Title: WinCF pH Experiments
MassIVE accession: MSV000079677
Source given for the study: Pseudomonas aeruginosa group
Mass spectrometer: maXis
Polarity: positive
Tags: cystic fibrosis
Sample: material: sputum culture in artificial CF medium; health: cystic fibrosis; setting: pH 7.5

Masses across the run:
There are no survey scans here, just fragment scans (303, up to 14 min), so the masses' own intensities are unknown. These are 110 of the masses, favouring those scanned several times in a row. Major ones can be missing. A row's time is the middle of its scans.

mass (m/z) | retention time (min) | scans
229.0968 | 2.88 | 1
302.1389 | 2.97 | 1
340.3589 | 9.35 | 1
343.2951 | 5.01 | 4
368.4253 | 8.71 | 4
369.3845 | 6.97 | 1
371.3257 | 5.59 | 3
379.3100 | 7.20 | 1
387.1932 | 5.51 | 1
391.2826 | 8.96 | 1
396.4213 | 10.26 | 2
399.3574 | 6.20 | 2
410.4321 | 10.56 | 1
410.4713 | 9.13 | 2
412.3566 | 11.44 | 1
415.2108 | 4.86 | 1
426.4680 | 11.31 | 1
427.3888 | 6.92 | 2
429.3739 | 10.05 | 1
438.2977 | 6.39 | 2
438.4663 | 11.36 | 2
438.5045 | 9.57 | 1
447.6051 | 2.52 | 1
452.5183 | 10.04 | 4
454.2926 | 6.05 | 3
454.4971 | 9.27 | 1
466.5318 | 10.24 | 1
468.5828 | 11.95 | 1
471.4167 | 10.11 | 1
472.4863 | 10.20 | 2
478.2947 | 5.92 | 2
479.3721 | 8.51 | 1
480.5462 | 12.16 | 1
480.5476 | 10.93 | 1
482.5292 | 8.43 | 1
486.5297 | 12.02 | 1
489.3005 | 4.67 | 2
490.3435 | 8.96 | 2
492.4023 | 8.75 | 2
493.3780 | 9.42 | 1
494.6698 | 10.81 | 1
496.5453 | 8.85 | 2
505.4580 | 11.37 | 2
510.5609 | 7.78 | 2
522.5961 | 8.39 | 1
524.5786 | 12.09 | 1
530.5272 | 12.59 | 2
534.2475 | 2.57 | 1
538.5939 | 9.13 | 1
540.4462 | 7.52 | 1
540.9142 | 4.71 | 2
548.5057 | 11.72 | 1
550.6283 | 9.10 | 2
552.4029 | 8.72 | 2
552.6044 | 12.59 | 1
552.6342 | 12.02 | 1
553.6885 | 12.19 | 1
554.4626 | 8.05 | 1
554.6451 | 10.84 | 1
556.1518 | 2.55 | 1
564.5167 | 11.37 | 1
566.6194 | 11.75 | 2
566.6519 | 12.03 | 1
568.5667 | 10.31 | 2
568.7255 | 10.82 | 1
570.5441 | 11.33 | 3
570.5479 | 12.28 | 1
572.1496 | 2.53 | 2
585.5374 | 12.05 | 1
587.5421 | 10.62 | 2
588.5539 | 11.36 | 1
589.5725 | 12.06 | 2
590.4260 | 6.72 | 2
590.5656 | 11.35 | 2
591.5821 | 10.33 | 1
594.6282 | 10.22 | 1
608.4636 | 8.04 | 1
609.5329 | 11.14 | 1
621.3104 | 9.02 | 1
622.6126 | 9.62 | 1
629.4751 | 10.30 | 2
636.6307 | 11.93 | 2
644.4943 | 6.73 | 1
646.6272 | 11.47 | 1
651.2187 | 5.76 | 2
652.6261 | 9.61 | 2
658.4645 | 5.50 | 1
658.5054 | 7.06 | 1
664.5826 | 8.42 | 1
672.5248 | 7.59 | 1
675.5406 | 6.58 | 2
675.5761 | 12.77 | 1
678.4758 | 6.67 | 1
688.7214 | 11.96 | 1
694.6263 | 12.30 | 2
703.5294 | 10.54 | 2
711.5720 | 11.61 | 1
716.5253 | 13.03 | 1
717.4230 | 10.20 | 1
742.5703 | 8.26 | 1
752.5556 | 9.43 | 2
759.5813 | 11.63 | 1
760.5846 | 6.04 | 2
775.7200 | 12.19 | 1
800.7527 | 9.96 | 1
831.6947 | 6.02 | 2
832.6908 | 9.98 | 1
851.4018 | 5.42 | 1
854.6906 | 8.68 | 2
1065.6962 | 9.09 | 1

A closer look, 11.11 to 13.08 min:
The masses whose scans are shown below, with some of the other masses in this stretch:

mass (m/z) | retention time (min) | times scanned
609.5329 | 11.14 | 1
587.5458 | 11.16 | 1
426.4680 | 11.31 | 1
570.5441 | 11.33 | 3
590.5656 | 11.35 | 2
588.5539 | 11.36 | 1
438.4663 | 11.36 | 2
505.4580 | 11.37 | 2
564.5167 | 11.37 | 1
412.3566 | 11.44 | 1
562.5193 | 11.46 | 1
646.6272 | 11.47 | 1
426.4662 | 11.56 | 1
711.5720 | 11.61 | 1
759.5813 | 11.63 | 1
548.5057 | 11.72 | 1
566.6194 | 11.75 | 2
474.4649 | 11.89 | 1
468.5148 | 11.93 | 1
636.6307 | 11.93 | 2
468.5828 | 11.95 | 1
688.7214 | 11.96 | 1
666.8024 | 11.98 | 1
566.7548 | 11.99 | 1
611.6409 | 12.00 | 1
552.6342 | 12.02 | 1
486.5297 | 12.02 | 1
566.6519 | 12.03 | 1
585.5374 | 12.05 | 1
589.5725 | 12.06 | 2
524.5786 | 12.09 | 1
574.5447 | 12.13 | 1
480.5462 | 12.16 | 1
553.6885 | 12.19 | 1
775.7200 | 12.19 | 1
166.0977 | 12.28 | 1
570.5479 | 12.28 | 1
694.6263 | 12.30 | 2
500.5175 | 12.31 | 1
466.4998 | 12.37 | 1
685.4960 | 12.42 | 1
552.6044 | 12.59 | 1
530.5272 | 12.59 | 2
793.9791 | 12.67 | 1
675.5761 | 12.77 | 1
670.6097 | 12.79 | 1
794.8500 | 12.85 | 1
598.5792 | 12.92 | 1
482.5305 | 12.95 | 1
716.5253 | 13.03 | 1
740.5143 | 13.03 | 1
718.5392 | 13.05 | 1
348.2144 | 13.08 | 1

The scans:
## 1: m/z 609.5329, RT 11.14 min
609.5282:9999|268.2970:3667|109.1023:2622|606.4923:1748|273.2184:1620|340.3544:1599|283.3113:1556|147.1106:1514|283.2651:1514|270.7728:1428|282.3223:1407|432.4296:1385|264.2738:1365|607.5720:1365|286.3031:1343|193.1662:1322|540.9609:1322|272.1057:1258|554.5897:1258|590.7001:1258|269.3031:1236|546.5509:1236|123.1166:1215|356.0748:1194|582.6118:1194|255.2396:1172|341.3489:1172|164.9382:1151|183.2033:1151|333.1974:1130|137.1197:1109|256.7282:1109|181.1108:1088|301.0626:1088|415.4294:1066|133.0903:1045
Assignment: Ion formula C38H70N2NaO2+; adduct and structure open. This ion alone may not settle the call.

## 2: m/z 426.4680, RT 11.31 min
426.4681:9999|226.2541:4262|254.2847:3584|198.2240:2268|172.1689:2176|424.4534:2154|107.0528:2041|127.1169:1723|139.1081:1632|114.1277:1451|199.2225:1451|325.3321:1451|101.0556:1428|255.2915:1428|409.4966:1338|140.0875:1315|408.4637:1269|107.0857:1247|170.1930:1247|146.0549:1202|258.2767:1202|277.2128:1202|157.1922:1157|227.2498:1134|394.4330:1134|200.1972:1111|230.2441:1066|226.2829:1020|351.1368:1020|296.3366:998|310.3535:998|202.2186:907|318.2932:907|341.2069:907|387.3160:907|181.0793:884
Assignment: Best ion formula, uncertain: C28H60NO+. This scan alone may not settle the call.

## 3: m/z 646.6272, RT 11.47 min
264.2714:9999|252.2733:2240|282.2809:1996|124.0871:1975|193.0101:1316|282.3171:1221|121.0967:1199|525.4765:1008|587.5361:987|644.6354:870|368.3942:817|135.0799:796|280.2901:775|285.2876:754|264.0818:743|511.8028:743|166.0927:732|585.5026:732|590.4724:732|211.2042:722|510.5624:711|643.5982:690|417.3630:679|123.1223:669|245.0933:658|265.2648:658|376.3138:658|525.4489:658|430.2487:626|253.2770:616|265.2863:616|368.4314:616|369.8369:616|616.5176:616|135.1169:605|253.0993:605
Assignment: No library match. No formula scored well. Fragments with one fitting formula: 135.1169 C10H15+, 121.0967 C4H13N2O2+.

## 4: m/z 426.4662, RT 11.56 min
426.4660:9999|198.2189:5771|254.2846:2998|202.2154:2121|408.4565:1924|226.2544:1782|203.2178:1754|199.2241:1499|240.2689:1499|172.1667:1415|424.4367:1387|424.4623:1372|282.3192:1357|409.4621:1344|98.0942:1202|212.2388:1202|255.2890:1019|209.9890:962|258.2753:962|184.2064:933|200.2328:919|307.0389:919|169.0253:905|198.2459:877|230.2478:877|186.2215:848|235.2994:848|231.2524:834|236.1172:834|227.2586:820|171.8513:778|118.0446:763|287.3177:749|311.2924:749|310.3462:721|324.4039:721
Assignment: Best ion formula, uncertain: C28H60NO+.

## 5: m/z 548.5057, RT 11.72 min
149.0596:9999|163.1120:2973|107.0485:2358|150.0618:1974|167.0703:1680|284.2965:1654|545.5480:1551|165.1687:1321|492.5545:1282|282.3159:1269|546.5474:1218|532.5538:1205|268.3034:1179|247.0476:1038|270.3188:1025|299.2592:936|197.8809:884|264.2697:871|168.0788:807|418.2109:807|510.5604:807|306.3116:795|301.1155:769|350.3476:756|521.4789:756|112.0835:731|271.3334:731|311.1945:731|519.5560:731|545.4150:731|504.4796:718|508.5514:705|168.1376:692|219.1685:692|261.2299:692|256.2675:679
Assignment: Best ion formula, uncertain: C35H66NO3+. This scan alone may not settle the call. (p = 0.73).
Fragment ions: 107.0485 C7H7O+; 149.0596 C9H9O2+; 163.1120 C11H15O+; 167.0703 C9H11O3+; 168.1376 C10H18NO+; 264.2697 C18H34N+; 282.3159 C19H40N+; 299.2592 C18H35O3+; 504.4796 C33H62NO2+ loss of C2H4O
Chance of each structure for C35H62O3 [M+NH4]+: Irganox 1076, CCCCCCCCCCCCCCCCCCOC(=O)CCc1cc(C(C)(C)C)c(O)c(C(C)(C)C)c1: 0.12; hexacosyl 3-(4-hydroxyphenyl)propanoate, CCCCCCCCCCCCCCCCCCCCCCCCCCOC(=O)CCc1ccc(O)cc1: 0.04; other: 0.84

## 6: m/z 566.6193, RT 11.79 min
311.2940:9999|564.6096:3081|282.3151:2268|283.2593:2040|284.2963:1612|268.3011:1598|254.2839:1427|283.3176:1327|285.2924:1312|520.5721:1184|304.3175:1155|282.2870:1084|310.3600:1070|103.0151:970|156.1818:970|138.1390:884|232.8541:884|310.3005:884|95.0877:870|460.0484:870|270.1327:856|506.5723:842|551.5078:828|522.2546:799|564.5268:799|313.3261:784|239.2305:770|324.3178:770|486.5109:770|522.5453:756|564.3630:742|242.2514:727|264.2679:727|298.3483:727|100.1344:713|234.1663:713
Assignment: Best ion formula, uncertain: C38H80NO+. This scan alone may not settle the call. Some main peaks are unassigned, so the spectrum may be mixed.

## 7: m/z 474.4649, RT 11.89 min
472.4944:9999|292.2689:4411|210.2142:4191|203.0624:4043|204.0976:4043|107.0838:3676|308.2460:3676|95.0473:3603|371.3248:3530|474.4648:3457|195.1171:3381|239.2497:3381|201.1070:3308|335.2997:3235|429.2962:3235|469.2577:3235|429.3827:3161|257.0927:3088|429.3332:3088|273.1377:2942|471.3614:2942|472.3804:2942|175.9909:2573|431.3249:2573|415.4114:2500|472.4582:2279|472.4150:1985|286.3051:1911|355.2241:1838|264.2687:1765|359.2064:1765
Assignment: Best ion formula, uncertain: C30H61NNaO+. This ion alone may not settle the call. Some main peaks are unassigned, so the spectrum may be mixed.

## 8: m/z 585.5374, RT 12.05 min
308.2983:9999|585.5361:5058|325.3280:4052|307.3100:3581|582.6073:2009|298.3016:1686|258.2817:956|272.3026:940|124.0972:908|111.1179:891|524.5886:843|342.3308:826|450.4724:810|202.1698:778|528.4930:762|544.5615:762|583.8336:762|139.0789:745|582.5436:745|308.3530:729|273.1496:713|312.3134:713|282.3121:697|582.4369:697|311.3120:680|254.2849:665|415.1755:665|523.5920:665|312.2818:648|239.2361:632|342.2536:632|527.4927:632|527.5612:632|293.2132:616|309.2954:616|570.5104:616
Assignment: Best ion formula, uncertain: C38H69N2O2+. Some main peaks are unassigned, so the spectrum may be mixed.

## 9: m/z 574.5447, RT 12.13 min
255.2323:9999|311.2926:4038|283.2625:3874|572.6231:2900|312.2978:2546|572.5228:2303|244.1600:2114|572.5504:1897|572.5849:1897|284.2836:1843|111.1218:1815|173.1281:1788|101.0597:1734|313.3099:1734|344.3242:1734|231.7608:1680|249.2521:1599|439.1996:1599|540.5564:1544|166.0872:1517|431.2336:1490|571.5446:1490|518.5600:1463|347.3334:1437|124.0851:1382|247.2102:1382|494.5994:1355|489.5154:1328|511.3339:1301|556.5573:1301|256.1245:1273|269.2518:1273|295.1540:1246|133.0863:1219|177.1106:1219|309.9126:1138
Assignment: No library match. No formula scored well. Losses from the precursor: H2S to 540.5564. Fragments with one fitting formula: 166.0872 C9H12NO2+, 133.0863 C6H13O3+.

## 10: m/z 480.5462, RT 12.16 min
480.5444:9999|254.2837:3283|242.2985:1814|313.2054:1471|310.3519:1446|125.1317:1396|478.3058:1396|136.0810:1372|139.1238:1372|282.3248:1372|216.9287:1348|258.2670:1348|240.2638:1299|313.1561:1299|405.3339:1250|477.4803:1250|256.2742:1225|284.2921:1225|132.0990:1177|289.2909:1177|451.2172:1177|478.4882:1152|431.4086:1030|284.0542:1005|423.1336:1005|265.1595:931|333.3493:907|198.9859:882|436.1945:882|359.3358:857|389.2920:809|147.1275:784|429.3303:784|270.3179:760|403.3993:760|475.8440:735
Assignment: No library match. No formula scored well. Fragments with one fitting formula: 139.1238 C8H15N2+, 125.1317 C9H17+.

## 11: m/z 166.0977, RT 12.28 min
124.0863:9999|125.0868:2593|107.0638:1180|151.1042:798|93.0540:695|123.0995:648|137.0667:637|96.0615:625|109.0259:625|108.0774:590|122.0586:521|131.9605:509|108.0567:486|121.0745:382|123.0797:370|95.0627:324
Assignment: C8H12N3O+; most likely C8H11N3O as [M+H]+. No structure assigned. This scan alone may not settle the call. (p = 0.89).
Fragment ions: 124.0863 C6H10N3+ loss of C2H2O
Chance of each structure for C8H11N3O [M+H]+: N-(4,6-dimethylpyrimidin-2-yl)acetamide, CC(=O)Nc1nc(C)cc(C)n1: 0.17; other: 0.83

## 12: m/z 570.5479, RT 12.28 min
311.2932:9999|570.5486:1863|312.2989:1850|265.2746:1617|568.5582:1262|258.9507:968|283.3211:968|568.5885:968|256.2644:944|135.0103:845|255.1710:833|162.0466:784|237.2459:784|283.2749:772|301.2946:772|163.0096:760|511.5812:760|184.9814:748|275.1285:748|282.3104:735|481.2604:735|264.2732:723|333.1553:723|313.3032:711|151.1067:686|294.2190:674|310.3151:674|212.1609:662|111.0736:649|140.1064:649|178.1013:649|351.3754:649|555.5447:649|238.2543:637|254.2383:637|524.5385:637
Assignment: Best ion formula, uncertain: C35H72NO4+. This scan alone may not settle the call. (p = 0.75).
Fragment ions: 140.1064 C8H14NO+; 256.2644 C16H34NO+; 311.2932 C20H39O2+; 524.5385 C34H70NO2+ loss of CH2O2; 570.5486 C35H72NO4+ (precursor)

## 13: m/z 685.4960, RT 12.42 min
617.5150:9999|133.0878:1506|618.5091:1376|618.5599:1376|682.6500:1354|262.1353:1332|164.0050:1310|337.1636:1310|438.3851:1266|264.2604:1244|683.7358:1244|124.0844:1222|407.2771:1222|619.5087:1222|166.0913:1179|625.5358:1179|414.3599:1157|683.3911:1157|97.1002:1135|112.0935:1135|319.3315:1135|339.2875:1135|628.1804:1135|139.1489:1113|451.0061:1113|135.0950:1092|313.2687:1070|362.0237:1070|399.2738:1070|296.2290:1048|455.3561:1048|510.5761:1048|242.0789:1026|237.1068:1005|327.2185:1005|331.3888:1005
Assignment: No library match. No formula scored well. Fragments with one fitting formula: 139.1489 C10H19+, 97.1002 C7H13+.

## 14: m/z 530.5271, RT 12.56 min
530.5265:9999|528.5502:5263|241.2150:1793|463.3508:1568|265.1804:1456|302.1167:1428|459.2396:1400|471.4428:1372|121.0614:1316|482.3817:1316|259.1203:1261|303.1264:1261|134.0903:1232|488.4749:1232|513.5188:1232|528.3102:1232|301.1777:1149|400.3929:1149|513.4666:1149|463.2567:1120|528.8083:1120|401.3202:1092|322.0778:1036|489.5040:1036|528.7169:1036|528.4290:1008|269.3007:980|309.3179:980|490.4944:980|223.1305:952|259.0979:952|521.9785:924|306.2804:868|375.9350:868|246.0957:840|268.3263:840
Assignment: Best ion formula, uncertain: C34H69NNaO+. This ion alone may not settle the call. Some main peaks are unassigned, so the spectrum may be mixed.

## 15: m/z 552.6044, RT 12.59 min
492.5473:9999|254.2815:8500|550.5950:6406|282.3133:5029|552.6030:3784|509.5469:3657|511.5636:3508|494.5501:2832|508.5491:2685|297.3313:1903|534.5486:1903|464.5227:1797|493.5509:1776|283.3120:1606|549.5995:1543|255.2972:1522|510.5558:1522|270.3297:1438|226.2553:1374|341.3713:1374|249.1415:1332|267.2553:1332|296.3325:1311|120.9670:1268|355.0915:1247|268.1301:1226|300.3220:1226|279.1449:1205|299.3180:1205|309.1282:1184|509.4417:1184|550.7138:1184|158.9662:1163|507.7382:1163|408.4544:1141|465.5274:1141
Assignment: Best ion formula, uncertain: C37H78NO+. This scan alone may not settle the call. Some main peaks are unassigned, so the spectrum may be mixed.

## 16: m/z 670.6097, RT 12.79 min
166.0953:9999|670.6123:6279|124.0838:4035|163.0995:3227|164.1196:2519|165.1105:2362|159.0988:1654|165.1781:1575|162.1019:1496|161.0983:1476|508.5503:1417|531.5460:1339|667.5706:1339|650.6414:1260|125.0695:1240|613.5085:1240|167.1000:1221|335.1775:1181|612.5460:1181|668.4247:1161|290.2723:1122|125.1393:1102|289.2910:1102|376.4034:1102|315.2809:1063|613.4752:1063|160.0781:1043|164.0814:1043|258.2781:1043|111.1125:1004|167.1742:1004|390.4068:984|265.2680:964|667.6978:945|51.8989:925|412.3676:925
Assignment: Best ion formula, uncertain: C42H81NNaO3+. This ion alone may not settle the call.

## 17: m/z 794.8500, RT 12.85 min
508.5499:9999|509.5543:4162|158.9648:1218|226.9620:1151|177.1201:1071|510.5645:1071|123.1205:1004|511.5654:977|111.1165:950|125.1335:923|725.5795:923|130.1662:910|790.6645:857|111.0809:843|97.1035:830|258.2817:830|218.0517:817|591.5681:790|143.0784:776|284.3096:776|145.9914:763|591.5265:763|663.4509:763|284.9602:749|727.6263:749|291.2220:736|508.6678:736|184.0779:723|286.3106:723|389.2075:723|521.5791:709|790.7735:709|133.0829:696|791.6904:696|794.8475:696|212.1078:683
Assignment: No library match. No formula scored well. Fragments with one fitting formula: 111.1165 C8H15+, 111.0809 C7H11O+.

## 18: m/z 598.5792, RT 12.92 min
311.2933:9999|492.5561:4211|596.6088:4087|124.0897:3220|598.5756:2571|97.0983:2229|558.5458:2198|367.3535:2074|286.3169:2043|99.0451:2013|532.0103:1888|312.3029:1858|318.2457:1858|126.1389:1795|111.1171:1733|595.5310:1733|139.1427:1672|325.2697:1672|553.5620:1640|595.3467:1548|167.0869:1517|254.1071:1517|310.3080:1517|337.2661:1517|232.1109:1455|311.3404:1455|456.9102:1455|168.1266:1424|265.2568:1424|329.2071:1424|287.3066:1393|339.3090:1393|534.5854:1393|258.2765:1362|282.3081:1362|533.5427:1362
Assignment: Best ion formula, uncertain: C37H76NO4+. This scan alone may not settle the call. Some main peaks are unassigned, so the spectrum may be mixed.

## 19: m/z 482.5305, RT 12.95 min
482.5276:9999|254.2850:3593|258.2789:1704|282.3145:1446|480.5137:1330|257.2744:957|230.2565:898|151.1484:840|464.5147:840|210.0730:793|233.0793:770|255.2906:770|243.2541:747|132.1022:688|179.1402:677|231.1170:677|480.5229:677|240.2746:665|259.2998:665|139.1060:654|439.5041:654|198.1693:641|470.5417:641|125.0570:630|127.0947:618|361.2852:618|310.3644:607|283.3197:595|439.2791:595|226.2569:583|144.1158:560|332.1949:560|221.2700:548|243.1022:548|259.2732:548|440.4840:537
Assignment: Ion formula C32H68NO+; adduct and structure open. This scan alone may not settle the call.

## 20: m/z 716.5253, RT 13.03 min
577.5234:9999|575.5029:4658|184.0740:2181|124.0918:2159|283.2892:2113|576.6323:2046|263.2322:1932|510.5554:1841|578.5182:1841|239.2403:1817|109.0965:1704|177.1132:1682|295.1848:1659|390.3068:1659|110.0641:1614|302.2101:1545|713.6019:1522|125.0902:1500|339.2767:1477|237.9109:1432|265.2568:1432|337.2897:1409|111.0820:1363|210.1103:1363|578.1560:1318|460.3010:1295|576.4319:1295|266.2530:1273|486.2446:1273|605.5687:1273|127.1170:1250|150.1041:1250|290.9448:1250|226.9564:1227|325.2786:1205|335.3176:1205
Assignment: Ion formula C39H75NO8P+; adduct and structure open. This scan alone may not settle the call.

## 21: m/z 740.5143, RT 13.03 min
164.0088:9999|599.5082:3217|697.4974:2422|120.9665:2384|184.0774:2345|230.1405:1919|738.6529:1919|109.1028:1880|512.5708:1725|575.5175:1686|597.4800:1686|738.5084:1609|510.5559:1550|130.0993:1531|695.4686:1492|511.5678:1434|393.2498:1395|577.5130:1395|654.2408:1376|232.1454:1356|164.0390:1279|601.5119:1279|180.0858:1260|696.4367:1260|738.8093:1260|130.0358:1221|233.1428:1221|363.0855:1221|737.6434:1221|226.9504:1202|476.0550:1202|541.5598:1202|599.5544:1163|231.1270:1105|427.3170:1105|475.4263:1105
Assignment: Tentatively the lipid PE 34:1 (C39H76NO8P, [M+Na]+). This scan alone may not settle the call. (p = 0.66).
Fragment ions: 164.0088 C2H8NNaO4P+; 180.0858 C6H14NO5+; 475.4263 C28H60O3P+; 541.5598 C38H71N+•; 575.5175 C34H72O4P+; 599.5544 C37H76O3P+; 601.5119 C37H70NaO4+

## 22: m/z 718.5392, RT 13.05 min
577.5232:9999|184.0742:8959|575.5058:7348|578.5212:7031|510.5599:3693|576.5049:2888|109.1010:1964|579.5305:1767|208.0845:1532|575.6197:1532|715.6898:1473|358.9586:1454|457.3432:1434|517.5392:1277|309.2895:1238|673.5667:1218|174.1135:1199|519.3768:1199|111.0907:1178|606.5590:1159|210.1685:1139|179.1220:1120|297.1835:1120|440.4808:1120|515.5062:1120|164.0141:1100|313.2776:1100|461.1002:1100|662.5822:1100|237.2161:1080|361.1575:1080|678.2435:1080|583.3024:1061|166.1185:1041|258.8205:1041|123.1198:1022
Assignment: Ion formula C39H77NO8P+; adduct and structure open. (p = 0.99). Class: Glycerophospholipids.
Fragment ions: 109.1010 C8H13+; 184.0742 C5H15NO4P+; 313.2776 C22H35N+•; 440.4808 C29H62NO+; 457.3432 C26H50O4P+; 510.5599 C34H72NO+; 575.5058 C37H67O4+

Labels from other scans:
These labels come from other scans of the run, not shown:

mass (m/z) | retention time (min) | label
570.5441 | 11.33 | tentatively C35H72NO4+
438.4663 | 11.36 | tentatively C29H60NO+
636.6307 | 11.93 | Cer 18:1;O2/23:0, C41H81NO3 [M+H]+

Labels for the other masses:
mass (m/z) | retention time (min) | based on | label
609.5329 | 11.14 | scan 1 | probably C38H70N2NaO2+
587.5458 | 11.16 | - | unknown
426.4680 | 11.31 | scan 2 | tentatively C28H60NO+
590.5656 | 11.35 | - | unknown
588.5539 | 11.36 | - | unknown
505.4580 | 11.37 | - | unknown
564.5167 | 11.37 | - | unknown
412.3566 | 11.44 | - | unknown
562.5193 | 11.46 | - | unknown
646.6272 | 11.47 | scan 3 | unknown
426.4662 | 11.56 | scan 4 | tentatively C28H60NO+
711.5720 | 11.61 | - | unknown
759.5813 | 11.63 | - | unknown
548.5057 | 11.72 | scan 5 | tentatively C35H66NO3+
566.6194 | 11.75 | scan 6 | tentatively C38H80NO+ (the spectrum may be mixed)
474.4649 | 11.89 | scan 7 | tentatively C30H61NNaO+ (the spectrum may be mixed)
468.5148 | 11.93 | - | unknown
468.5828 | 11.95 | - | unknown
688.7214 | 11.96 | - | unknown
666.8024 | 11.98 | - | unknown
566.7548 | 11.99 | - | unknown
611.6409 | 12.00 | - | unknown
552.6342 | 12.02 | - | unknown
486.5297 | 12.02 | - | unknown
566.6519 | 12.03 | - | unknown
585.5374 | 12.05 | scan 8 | tentatively C38H69N2O2+ (the spectrum may be mixed)
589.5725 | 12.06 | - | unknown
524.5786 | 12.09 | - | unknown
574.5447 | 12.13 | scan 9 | unknown
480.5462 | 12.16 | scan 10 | unknown
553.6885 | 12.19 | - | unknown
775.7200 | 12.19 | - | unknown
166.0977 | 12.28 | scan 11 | probably C8H11N3O [M+H]+
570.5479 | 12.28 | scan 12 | tentatively C35H72NO4+
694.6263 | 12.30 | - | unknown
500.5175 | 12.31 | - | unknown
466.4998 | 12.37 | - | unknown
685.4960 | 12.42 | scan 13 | unknown
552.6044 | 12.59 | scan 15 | tentatively C37H78NO+ (the spectrum may be mixed)
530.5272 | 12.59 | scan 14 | tentatively C34H69NNaO+ (the spectrum may be mixed)
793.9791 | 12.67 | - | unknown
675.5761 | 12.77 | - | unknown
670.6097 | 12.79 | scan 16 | tentatively C42H81NNaO3+
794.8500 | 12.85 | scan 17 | unknown
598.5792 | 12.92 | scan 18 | tentatively C37H76NO4+ (the spectrum may be mixed)
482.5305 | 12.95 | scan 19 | probably C32H68NO+
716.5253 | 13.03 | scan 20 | probably C39H75NO8P+
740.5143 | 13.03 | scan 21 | tentatively PE 34:1, C39H76NO8P [M+Na]+
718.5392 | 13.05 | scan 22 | C39H77NO8P+
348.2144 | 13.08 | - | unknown